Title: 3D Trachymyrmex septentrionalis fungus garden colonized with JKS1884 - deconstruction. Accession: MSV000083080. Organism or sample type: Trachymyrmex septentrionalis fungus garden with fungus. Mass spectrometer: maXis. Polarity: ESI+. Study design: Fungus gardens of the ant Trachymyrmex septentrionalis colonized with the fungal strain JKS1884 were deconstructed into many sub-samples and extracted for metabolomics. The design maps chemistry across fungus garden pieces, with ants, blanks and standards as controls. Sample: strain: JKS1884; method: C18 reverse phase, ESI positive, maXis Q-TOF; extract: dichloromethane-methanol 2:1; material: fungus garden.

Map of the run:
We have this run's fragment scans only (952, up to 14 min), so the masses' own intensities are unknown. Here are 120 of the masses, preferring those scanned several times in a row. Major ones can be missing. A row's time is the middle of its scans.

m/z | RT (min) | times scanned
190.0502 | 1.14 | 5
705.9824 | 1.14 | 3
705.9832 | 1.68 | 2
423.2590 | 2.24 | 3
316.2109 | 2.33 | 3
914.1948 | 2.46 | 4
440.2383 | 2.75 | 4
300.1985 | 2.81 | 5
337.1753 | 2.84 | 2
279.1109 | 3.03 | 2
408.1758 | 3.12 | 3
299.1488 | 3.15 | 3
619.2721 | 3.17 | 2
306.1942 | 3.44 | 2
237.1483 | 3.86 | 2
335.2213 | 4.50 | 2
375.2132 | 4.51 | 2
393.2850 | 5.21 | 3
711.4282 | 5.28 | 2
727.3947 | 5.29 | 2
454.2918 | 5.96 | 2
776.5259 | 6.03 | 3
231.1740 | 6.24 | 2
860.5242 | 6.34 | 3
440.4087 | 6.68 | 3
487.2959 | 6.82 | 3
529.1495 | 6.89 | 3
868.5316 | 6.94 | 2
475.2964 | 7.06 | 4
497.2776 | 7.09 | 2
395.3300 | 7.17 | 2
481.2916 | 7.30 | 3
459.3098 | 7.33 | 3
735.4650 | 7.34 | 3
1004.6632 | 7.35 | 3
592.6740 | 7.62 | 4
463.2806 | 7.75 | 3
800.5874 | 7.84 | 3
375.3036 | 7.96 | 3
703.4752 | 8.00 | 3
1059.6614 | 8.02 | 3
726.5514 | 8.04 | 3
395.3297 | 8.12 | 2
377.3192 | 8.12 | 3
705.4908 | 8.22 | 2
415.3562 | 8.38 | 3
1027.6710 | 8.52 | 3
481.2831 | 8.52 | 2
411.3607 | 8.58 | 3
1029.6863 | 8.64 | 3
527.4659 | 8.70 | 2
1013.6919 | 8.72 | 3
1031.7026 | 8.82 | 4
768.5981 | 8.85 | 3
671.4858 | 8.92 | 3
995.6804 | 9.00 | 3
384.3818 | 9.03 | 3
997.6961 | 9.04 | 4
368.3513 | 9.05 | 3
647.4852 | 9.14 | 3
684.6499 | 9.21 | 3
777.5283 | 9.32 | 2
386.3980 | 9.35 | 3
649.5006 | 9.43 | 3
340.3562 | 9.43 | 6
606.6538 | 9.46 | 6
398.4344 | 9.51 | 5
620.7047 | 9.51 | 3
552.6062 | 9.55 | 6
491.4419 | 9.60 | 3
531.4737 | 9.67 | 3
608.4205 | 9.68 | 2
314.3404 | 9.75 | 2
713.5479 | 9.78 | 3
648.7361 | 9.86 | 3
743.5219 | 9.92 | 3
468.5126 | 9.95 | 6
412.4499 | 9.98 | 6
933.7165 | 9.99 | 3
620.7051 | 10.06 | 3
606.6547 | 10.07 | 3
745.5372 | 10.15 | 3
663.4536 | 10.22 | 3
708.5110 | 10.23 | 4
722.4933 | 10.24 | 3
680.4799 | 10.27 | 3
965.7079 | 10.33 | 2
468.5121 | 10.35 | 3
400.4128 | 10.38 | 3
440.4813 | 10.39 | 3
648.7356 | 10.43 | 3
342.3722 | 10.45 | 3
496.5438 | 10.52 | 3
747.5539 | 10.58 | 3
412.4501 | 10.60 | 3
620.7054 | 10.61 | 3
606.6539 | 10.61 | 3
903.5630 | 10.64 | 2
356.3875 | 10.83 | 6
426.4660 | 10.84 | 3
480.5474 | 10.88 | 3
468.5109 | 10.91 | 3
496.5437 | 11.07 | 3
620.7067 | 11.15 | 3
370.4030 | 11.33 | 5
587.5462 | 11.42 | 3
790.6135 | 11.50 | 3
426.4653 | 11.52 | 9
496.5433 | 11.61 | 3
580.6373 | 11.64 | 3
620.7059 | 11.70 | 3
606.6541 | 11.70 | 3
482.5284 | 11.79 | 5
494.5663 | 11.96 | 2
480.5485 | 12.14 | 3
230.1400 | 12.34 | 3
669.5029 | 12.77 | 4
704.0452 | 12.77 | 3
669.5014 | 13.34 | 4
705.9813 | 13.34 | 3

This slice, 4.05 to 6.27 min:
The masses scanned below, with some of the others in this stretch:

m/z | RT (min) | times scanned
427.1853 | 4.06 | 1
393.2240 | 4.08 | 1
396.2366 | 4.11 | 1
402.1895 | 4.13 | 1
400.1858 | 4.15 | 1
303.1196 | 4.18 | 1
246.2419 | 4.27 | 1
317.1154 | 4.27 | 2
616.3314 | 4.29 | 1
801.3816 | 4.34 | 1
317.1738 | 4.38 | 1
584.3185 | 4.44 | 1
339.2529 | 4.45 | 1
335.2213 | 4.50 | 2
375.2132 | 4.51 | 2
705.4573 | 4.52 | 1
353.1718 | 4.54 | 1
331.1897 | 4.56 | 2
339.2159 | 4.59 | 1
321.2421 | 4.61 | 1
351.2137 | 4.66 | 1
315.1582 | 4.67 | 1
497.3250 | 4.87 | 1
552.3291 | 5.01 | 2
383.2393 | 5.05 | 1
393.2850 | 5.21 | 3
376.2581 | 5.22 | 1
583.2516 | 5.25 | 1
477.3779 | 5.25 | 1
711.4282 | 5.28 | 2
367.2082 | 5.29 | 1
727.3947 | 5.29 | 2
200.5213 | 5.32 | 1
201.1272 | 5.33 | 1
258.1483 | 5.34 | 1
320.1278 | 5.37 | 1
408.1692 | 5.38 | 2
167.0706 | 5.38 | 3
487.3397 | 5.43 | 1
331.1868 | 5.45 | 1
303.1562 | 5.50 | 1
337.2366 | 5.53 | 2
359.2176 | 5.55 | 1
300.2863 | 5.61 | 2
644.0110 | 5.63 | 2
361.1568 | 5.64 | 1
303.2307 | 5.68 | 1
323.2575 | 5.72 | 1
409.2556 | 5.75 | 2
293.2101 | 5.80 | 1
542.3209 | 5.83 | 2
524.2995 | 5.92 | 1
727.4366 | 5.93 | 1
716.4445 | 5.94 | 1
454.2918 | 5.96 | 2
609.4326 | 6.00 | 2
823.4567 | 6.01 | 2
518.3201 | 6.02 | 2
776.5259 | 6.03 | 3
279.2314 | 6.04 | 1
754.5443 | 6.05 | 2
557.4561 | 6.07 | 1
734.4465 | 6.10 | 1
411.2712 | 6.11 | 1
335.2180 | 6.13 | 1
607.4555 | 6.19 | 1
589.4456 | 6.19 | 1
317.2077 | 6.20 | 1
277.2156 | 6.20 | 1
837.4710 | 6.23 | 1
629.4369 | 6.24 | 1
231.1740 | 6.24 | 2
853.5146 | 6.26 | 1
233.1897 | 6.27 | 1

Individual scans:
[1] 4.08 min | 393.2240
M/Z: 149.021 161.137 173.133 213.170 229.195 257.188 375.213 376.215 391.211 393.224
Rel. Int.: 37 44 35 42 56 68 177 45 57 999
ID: Ion formula C20H34NaO6+; adduct and structure open. (p = 0.98).
Peak formulas, by exact mass:
- m/z 149.021 C6H6NaO3+
- m/z 173.133 C13H17+
- m/z 229.195 C17H25+
- m/z 257.188 C16H26NaO+
- m/z 375.213 C20H32NaO5+ (loss of H2O)
- m/z 393.224 C20H34NaO6+ (precursor)
Ranked candidates for C20H34O6 [M+Na]+:
- 6-keto-PGF1a, CCCCCC(O)C=CC1C(O)CC(O)C1CC(=O)CCCCC(=O)O (11%)
- grayanotoxin III, CC1(O)CC23CC(O)C4(O)C(CC(O)C4(C)C)C(C)(O)C2CCC1C3O (4%)
- something else (85%)

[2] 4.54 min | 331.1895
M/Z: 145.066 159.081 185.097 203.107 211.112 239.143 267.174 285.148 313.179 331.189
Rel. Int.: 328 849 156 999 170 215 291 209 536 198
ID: Ion formula C20H27O4+; adduct and structure open. (p = 1.00). Likely class: Prenol lipids.
Peak formulas, by exact mass:
- m/z 159.081 C11H11O+
- m/z 185.097 C13H13O+
- m/z 203.107 C13H15O2+
- m/z 211.112 C15H15O+
- m/z 239.143 C17H19O+ (loss of C3H8O3)
- m/z 267.174 C19H23O+ (loss of CH2O2 + H2O)
- m/z 285.148 C18H21O3+ (loss of C2H6O)
- m/z 313.179 C20H25O3+ (loss of H2O)
- m/z 331.189 C20H27O4+ (precursor)

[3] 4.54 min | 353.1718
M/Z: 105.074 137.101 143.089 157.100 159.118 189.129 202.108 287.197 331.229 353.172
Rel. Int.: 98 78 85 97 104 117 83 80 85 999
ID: Ion formula probably C20H26NaO4+.

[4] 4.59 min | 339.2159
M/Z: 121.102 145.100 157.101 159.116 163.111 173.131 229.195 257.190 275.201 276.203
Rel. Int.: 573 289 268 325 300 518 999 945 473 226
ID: Likely formula C19H30O5 ([M+H]+, ion C19H31O5+). This scan alone may not settle the call. (p = 0.78).
Peak formulas, by exact mass:
- m/z 121.102 C9H13+
- m/z 157.101 C12H13+
- m/z 159.116 C12H15+
- m/z 163.111 C11H15O+
- m/z 229.195 C17H25+
- m/z 257.190 C18H25O+
- m/z 275.201 C18H27O2+ (loss of CH2O2 + H2O)

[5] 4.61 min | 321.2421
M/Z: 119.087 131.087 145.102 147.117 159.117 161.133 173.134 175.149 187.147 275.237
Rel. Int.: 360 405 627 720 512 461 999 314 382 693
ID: Likely formula C20H32O3 ([M+H]+, ion C20H33O3+). (p = 0.86).
Peak formulas, by exact mass:
- m/z 131.087 C10H11+
- m/z 145.102 C11H13+
- m/z 147.117 C11H15+
- m/z 159.117 C12H15+
- m/z 161.133 C12H17+
- m/z 275.237 C19H31O+ (loss of CH2O2)

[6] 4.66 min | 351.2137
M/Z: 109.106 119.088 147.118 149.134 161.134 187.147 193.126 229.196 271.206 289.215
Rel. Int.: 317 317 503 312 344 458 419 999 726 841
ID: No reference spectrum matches. Formula: undetermined. By mass alone: 147.118 C11H15+.

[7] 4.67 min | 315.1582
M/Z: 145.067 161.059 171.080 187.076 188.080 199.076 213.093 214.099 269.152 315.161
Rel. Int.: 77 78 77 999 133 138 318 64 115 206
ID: Tentatively CC(=O)c1ccc2c(c1)C(=O)CC1C(C)(C(=O)O)CCCC21C (C19H22O4, [M+H]+). (p = 0.58). Likely class: Prenol lipids.
Peak formulas, by exact mass:
- m/z 171.080 C12H11O+
- m/z 187.076 C12H11O2+
- m/z 199.076 C13H11O2+
- m/z 315.161 C19H23O4+ (precursor)
Ranked candidates for C19H22O4 [M+H]+:
- CC(=O)c1ccc2c(c1)C(=O)CC1C(C)(C(=O)O)CCCC21C (58%)
- something else (42%)

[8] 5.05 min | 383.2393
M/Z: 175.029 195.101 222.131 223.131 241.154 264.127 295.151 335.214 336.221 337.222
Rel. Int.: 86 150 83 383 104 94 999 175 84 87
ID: Likely formula C19H36O6 ([M+Na]+, ion C19H36NaO6+). This scan alone may not settle the call. (p = 0.92).
Peak formulas, by exact mass:
- m/z 195.101 C9H16NaO3+
- m/z 223.131 C11H20NaO3+
- m/z 295.151 C14H24NaO5+ (loss of C5H12O)

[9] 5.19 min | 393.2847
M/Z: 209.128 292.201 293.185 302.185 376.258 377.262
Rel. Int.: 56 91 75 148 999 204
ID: Tentatively CC(C)(C)C(=O)Nc1cc(NC(=O)C(C)(C)C)cc(NC(=O)C(C)(C)C)c1 (C21H33N3O3, [M+NH4]+). (p = 0.67). Likely class: Benzene and substituted derivatives.
Peak formulas, by exact mass:
- m/z 209.128 C11H17N2O2+
- m/z 292.201 C16H26N3O2+
- m/z 293.185 C16H25N2O3+
- m/z 376.258 C21H34N3O3+ (loss of NH3)
Ranked candidates for C21H33N3O3 [M+NH4]+:
- CC(C)(C)C(=O)Nc1cc(NC(=O)C(C)(C)C)cc(NC(=O)C(C)(C)C)c1 (67%)
- N-[3,5-bis(2-methylbutanoylamino)phenyl]-2-methylbutanamide, CCC(C)C(=O)Nc1cc(NC(=O)C(C)CC)cc(NC(=O)C(C)CC)c1 (5%)
- something else (28%)

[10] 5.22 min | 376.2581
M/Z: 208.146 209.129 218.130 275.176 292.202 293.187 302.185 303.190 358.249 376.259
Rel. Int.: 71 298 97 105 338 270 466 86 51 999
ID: Elutes with scan 9, and the two masses fit one molecule, C21H33N3O3, as [M+NH4]+ there and [M+H]+ here. Tentatively CC(C)(C)C(=O)Nc1cc(NC(=O)C(C)(C)C)cc(NC(=O)C(C)(C)C)c1 (C21H33N3O3, [M+H]+). (p = 0.70). Likely class: Benzene and substituted derivatives.
Peak formulas, by exact mass:
- m/z 208.146 C13H20O2+•
- m/z 209.129 C11H17N2O2+
- m/z 218.130 C12H16N3O+
- m/z 275.176 C16H23N2O2+
- m/z 292.202 C16H26N3O2+ (loss of C5H8O)
- m/z 293.187 C16H25N2O3+ (loss of C5H9N)
- m/z 302.185 C17H24N3O2+ (loss of C4H10O)
- m/z 358.249 C21H32N3O2+ (loss of H2O)
- m/z 376.259 C21H34N3O3+ (precursor)
Ranked candidates for C21H33N3O3 [M+H]+:
- CC(C)(C)C(=O)Nc1cc(NC(=O)C(C)(C)C)cc(NC(=O)C(C)(C)C)c1 (70%)
- something else (30%)

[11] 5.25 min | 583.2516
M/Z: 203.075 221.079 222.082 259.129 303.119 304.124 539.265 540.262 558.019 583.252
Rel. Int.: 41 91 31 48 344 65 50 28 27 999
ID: Ion formula C30H40NaO10+; adduct and structure open. (p = 0.99). Likely class: Prenol lipids.
Peak formulas, by exact mass:
- m/z 221.079 C10H14NaO4+
- m/z 303.119 C24H15+
- m/z 539.265 C29H40NaO8+ (loss of CO2)
- m/z 583.252 C30H40NaO10+ (precursor)

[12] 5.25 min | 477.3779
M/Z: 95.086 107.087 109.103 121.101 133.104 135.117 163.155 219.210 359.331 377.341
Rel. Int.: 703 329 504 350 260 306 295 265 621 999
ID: Ion formula probably C26H53O7+. Another ion of the same compound would help confirm this.

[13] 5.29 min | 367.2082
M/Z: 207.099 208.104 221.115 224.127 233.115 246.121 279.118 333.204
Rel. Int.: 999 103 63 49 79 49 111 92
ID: Tentatively the lipid FA 18:2;O4 (C18H32O6, [M+Na]+). (p = 0.52).
Peak formulas, by exact mass:
- m/z 207.099 C10H16NaO3+
- m/z 221.115 C11H18NaO3+
- m/z 233.115 C12H18NaO3+

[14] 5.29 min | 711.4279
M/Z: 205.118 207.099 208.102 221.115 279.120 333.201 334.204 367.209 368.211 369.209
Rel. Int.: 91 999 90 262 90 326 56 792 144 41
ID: Comes out with scan 13, and together they fit one molecule, C18H32O6, as [M+Na]+ there and [2M+Na]+ here. So this ion is probably C36H64NaO12+.
Peak formulas, by exact mass:
- m/z 207.099 C10H16NaO3+
- m/z 221.115 C11H18NaO3+
- m/z 279.120 C13H20NaO5+
- m/z 367.209 C18H32NaO6+
- m/z 369.209 C23H29O4+

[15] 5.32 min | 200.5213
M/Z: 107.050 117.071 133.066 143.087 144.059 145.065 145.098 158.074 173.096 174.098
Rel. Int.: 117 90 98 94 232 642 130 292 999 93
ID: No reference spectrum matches. Formula: undetermined.

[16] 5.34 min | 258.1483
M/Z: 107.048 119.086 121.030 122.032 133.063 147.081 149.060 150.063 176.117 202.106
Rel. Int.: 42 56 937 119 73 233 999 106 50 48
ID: Ion formula probably C16H20NO2+. Another ion of the same compound would help confirm this. (p = 0.82).
Peak formulas, by exact mass:
- m/z 119.086 C9H11+
- m/z 147.081 C10H11O+
- m/z 149.060 C9H9O2+

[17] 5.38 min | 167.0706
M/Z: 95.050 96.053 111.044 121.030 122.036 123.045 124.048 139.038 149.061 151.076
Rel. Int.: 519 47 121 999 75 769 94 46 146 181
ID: Ion formula probably C9H11O3+.

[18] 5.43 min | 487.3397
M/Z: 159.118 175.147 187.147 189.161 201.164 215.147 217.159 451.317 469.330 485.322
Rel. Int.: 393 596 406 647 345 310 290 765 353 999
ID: Ion formula C30H47O5+; adduct and structure open. This scan alone may not settle the call.

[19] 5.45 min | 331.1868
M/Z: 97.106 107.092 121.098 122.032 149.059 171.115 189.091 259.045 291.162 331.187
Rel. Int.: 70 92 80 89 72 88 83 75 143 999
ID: Ion formula probably C18H28NaO4+. This scan alone may not settle the call.

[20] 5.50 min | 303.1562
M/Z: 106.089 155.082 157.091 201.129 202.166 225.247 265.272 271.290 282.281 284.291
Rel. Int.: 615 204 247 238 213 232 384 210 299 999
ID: Ion formula probably C16H24NaO4+. This scan alone may not settle the call.

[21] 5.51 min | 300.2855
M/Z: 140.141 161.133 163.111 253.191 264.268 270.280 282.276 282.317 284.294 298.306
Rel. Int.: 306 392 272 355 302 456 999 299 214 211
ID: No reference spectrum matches. Formula: undetermined. Neutral losses: H2O to 282.276.

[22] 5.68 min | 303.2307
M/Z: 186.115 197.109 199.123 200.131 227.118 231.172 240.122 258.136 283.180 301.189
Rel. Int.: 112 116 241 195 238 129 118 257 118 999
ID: Ion formula probably C20H31O2+. Much of the strong signal is not assigned to this ion.

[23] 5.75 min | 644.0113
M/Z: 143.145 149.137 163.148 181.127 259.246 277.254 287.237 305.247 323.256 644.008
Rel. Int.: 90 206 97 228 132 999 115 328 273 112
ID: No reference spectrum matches. Formula: undetermined. By mass alone: 163.148 C12H19+.

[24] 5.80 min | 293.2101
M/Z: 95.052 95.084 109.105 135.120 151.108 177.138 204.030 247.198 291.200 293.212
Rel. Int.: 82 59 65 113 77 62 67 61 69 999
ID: Ion formula C18H29O3+; adduct and structure open. This scan alone may not settle the call.

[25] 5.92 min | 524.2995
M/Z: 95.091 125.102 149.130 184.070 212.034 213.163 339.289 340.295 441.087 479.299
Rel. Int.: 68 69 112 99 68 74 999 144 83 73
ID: Ion formula probably C24H47NO9P+. (p = 0.58). Likely class: Glycerophospholipids.
Peak formulas, by exact mass:
- m/z 213.163 C16H21+
- m/z 339.289 C21H39O3+

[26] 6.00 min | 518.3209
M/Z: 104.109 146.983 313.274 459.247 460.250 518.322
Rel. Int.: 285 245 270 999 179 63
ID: Tentatively the lipid LPC 16:0 (C24H50NO7P, [M+Na]+). This scan alone may not settle the call. (p = 0.61).
Peak formulas, by exact mass:
- m/z 313.274 C19H37O3+
- m/z 459.247 C21H41NaO7P+ (loss of C3H9N)
- m/z 518.322 C24H50NNaO7P+ (precursor)

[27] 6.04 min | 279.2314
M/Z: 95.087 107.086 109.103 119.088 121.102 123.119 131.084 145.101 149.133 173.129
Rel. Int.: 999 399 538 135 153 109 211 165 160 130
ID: Ion formula C18H31O2+; adduct and structure open. This scan alone may not settle the call.

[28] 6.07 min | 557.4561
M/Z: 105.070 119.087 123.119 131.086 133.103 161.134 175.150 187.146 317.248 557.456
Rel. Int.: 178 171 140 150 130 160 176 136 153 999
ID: Ion formula probably C36H61O4+. This scan alone may not settle the call.

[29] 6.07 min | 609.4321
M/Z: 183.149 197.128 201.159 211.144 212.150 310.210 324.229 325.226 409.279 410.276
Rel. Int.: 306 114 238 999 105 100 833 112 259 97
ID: Likely formula C31H56N6O6 ([M+H]+, ion C31H57N6O6+). (p = 0.81).
Peak formulas, by exact mass:
- m/z 183.149 C10H19N2O+
- m/z 197.128 C10H17N2O2+
- m/z 211.144 C11H19N2O2+
- m/z 324.229 C17H30N3O3+
- m/z 409.279 C16H37N6O6+
- m/z 410.276 C20H36N5O4+
Ranked candidates for C31H56N6O6 [M+H]+:
- CCC(C)C(NC(=O)C1CCCN1)C(=O)NC(CC(C)C)C(=O)NC(C)(C)C(=O)N1CCCC1C(=O)NC(CO)C(C)C (12%)
- something else (88%)

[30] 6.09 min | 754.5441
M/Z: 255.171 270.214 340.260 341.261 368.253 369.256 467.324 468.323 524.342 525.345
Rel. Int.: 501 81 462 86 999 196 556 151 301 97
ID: [M+H]+ of C38H71N7O8; a weak lead is Hypocrin NPDG C, CCCCCCCC(=O)NC(C)(C)C(=O)NCC(=O)NC(CC(C)C)C(=O)NC(C)(C)C(=O)NCC(=O)NC(C(=O)NC(CO)CC(C)C)C(C)CC or something close to it. (p = 0.52). Likely class: Polypeptides.
Peak formulas, by exact mass:
- m/z 255.171 C13H23N2O3+
- m/z 340.260 C18H34N3O3+
- m/z 467.324 C24H43N4O5+
- m/z 468.323 C25H44N2O6+•
- m/z 524.342 C21H46N7O8+

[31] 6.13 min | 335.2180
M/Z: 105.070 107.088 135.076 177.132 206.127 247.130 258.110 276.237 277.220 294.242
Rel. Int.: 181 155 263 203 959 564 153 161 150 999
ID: Ion formula probably C18H32NaO4+. This scan alone may not settle the call. Much of the strong signal is not assigned to this ion.

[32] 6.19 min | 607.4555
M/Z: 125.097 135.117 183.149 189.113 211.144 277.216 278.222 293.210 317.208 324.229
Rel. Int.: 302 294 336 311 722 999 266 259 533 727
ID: Ion formula C36H63O7+; adduct and structure open. Another ion of the same compound would help confirm this. (p = 0.97).
Peak formulas, by exact mass:
- m/z 125.097 C8H13O+
- m/z 135.117 C10H15+
- m/z 189.113 C9H17O4+
- m/z 277.216 C18H29O2+
- m/z 324.229 C19H32O4+•

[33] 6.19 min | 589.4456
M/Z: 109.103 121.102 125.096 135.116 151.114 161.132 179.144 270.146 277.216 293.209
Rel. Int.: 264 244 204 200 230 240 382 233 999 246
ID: Ion formula C36H61O6+; adduct and structure open. (p = 0.99).
Peak formulas, by exact mass:
- m/z 121.102 C9H13+
- m/z 125.096 C8H13O+
- m/z 161.132 C12H17+
- m/z 179.144 C12H19O+
- m/z 270.146 C14H22O5+•
- m/z 277.216 C18H29O2+

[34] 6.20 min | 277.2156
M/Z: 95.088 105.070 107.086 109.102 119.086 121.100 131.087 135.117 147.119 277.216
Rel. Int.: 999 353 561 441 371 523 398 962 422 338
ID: Ion formula C18H29O2+; adduct and structure open. May be an in-source fragment.

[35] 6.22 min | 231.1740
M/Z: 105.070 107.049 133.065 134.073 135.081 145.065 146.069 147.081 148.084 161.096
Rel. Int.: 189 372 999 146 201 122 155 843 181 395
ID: Ion formula probably C16H23O+. (p = 0.76).
Peak formulas, by exact mass:
- m/z 105.070 C8H9+
- m/z 107.049 C7H7O+
- m/z 133.065 C9H9O+ (loss of C7H14)
- m/z 134.073 C9H10O+•
- m/z 135.081 C9H11O+ (loss of C7H12)
- m/z 145.065 C10H9O+ (loss of C6H14)
- m/z 147.081 C10H11O+ (loss of C6H12)
- m/z 161.096 C11H13O+ (loss of C5H10)

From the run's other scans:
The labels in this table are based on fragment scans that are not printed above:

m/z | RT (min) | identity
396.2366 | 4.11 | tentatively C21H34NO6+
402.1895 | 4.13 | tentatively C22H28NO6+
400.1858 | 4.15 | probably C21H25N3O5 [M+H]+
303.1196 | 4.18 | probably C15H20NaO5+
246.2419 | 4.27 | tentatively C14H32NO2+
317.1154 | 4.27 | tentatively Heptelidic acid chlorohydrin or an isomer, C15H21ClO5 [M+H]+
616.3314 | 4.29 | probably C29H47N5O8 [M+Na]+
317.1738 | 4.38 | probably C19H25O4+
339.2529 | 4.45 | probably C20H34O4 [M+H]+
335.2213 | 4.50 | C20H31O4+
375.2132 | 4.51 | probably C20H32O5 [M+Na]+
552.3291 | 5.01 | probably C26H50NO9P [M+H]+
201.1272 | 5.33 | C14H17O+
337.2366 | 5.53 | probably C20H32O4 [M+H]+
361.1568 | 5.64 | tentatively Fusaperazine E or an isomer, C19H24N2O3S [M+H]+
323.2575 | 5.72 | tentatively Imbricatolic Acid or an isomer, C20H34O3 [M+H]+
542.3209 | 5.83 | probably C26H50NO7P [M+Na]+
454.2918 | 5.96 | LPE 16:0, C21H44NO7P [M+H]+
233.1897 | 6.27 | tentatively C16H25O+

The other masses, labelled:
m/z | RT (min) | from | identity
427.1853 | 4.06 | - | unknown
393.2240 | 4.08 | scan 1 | C20H34NaO6+
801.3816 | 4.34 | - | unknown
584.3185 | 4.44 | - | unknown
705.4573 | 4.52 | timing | probably [2M+H]+ of the molecule that gives 375.2132 (C20H32O5)
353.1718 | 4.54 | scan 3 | tentatively C20H26NaO4+
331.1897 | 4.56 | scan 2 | C20H27O4+
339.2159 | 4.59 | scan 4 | probably C19H30O5 [M+H]+
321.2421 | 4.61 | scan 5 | probably C20H32O3 [M+H]+
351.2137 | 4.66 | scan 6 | unknown
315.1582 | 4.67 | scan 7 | tentatively CC(=O)c1ccc2c(c1)C(=O)CC1C(C)(C(=O)O)CCCC21C, C19H22O4 [M+H]+
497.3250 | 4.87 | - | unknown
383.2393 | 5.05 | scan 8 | probably C19H36O6 [M+Na]+
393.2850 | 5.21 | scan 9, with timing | probably [M+NH4]+ of the molecule that gives 376.2581 (C21H33N3O3), usually a lab contaminant
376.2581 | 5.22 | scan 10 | tentatively CC(C)(C)C(=O)Nc1cc(NC(=O)C(C)(C)C)cc(NC(=O)C(C)(C)C)c1, C21H33N3O3 [M+H]+, usually a lab contaminant
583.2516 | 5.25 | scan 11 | C30H40NaO10+
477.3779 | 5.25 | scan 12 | tentatively C26H53O7+
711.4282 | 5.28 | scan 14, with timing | probably [2M+Na]+ of the molecule that gives 367.2082 (tentatively FA 18:2;O4)
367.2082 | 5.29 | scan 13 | tentatively FA 18:2;O4, C18H32O6 [M+Na]+
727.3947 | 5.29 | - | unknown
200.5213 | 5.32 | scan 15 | unknown
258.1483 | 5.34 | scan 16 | tentatively C16H20NO2+
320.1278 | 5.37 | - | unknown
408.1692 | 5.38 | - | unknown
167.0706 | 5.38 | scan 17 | tentatively C9H11O3+
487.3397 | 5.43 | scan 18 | probably C30H47O5+
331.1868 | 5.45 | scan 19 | tentatively C18H28NaO4+
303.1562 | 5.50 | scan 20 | tentatively C16H24NaO4+
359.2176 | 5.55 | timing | probably [M+Na]+ of the molecule that gives 337.2366 (C20H32O4)
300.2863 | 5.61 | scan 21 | unknown
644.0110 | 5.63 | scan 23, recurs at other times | unknown (perhaps background, or a peak's tail)
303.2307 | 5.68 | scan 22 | tentatively C20H31O2+ (the spectrum may be mixed)
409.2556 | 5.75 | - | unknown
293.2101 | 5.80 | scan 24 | probably C18H29O3+
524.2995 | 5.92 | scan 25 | tentatively C24H47NO9P+
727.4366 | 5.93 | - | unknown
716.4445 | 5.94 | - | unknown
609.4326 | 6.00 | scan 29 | probably C31H56N6O6 [M+H]+
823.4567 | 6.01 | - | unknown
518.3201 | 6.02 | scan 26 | tentatively LPC 16:0, C24H50NO7P [M+Na]+
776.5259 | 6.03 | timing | probably [M+Na]+ of the molecule that gives 754.5443 (tentatively Hypocrin NPDG C or an isomer)
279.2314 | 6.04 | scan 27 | probably C18H31O2+
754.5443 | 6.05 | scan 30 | tentatively Hypocrin NPDG C or an isomer, C38H71N7O8 [M+H]+
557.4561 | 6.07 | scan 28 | tentatively C36H61O4+
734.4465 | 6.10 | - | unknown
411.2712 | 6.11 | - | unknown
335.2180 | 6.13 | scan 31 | tentatively C18H32NaO4+ (the spectrum may be mixed)
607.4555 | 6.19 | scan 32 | probably C36H63O7+
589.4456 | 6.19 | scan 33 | C36H61O6+
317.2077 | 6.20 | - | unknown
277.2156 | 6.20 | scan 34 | probably C18H29O2+
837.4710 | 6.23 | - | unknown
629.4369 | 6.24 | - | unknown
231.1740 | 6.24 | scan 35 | tentatively C16H23O+
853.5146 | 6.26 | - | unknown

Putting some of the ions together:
- At 4.51 min, 2 masses probably come from one molecule, C20H32O5: 375.2132 [M+Na]+ and 705.4573 [2M+H]+.
- At 5.22 min, 2 masses probably come from one molecule, tentatively CC(C)(C)C(=O)Nc1cc(NC(=O)C(C)(C)C)cc(NC(=O)C(C)(C)C)c1 (C21H33N3O3), usually a lab contaminant: 376.2581 [M+H]+ and 393.2850 [M+NH4]+.
- At 5.29 min, 2 masses probably come from one molecule, tentatively FA 18:2;O4 (C18H32O6): 367.2082 [M+Na]+ and 711.4282 [2M+Na]+.
- At 5.53 min, 2 masses probably come from one molecule, C20H32O4: 337.2366 [M+H]+ and 359.2176 [M+Na]+.
- At 6.05 min, 2 masses probably come from one molecule, tentatively Hypocrin NPDG C or an isomer (C38H71N7O8): 754.5443 [M+H]+ and 776.5259 [M+Na]+.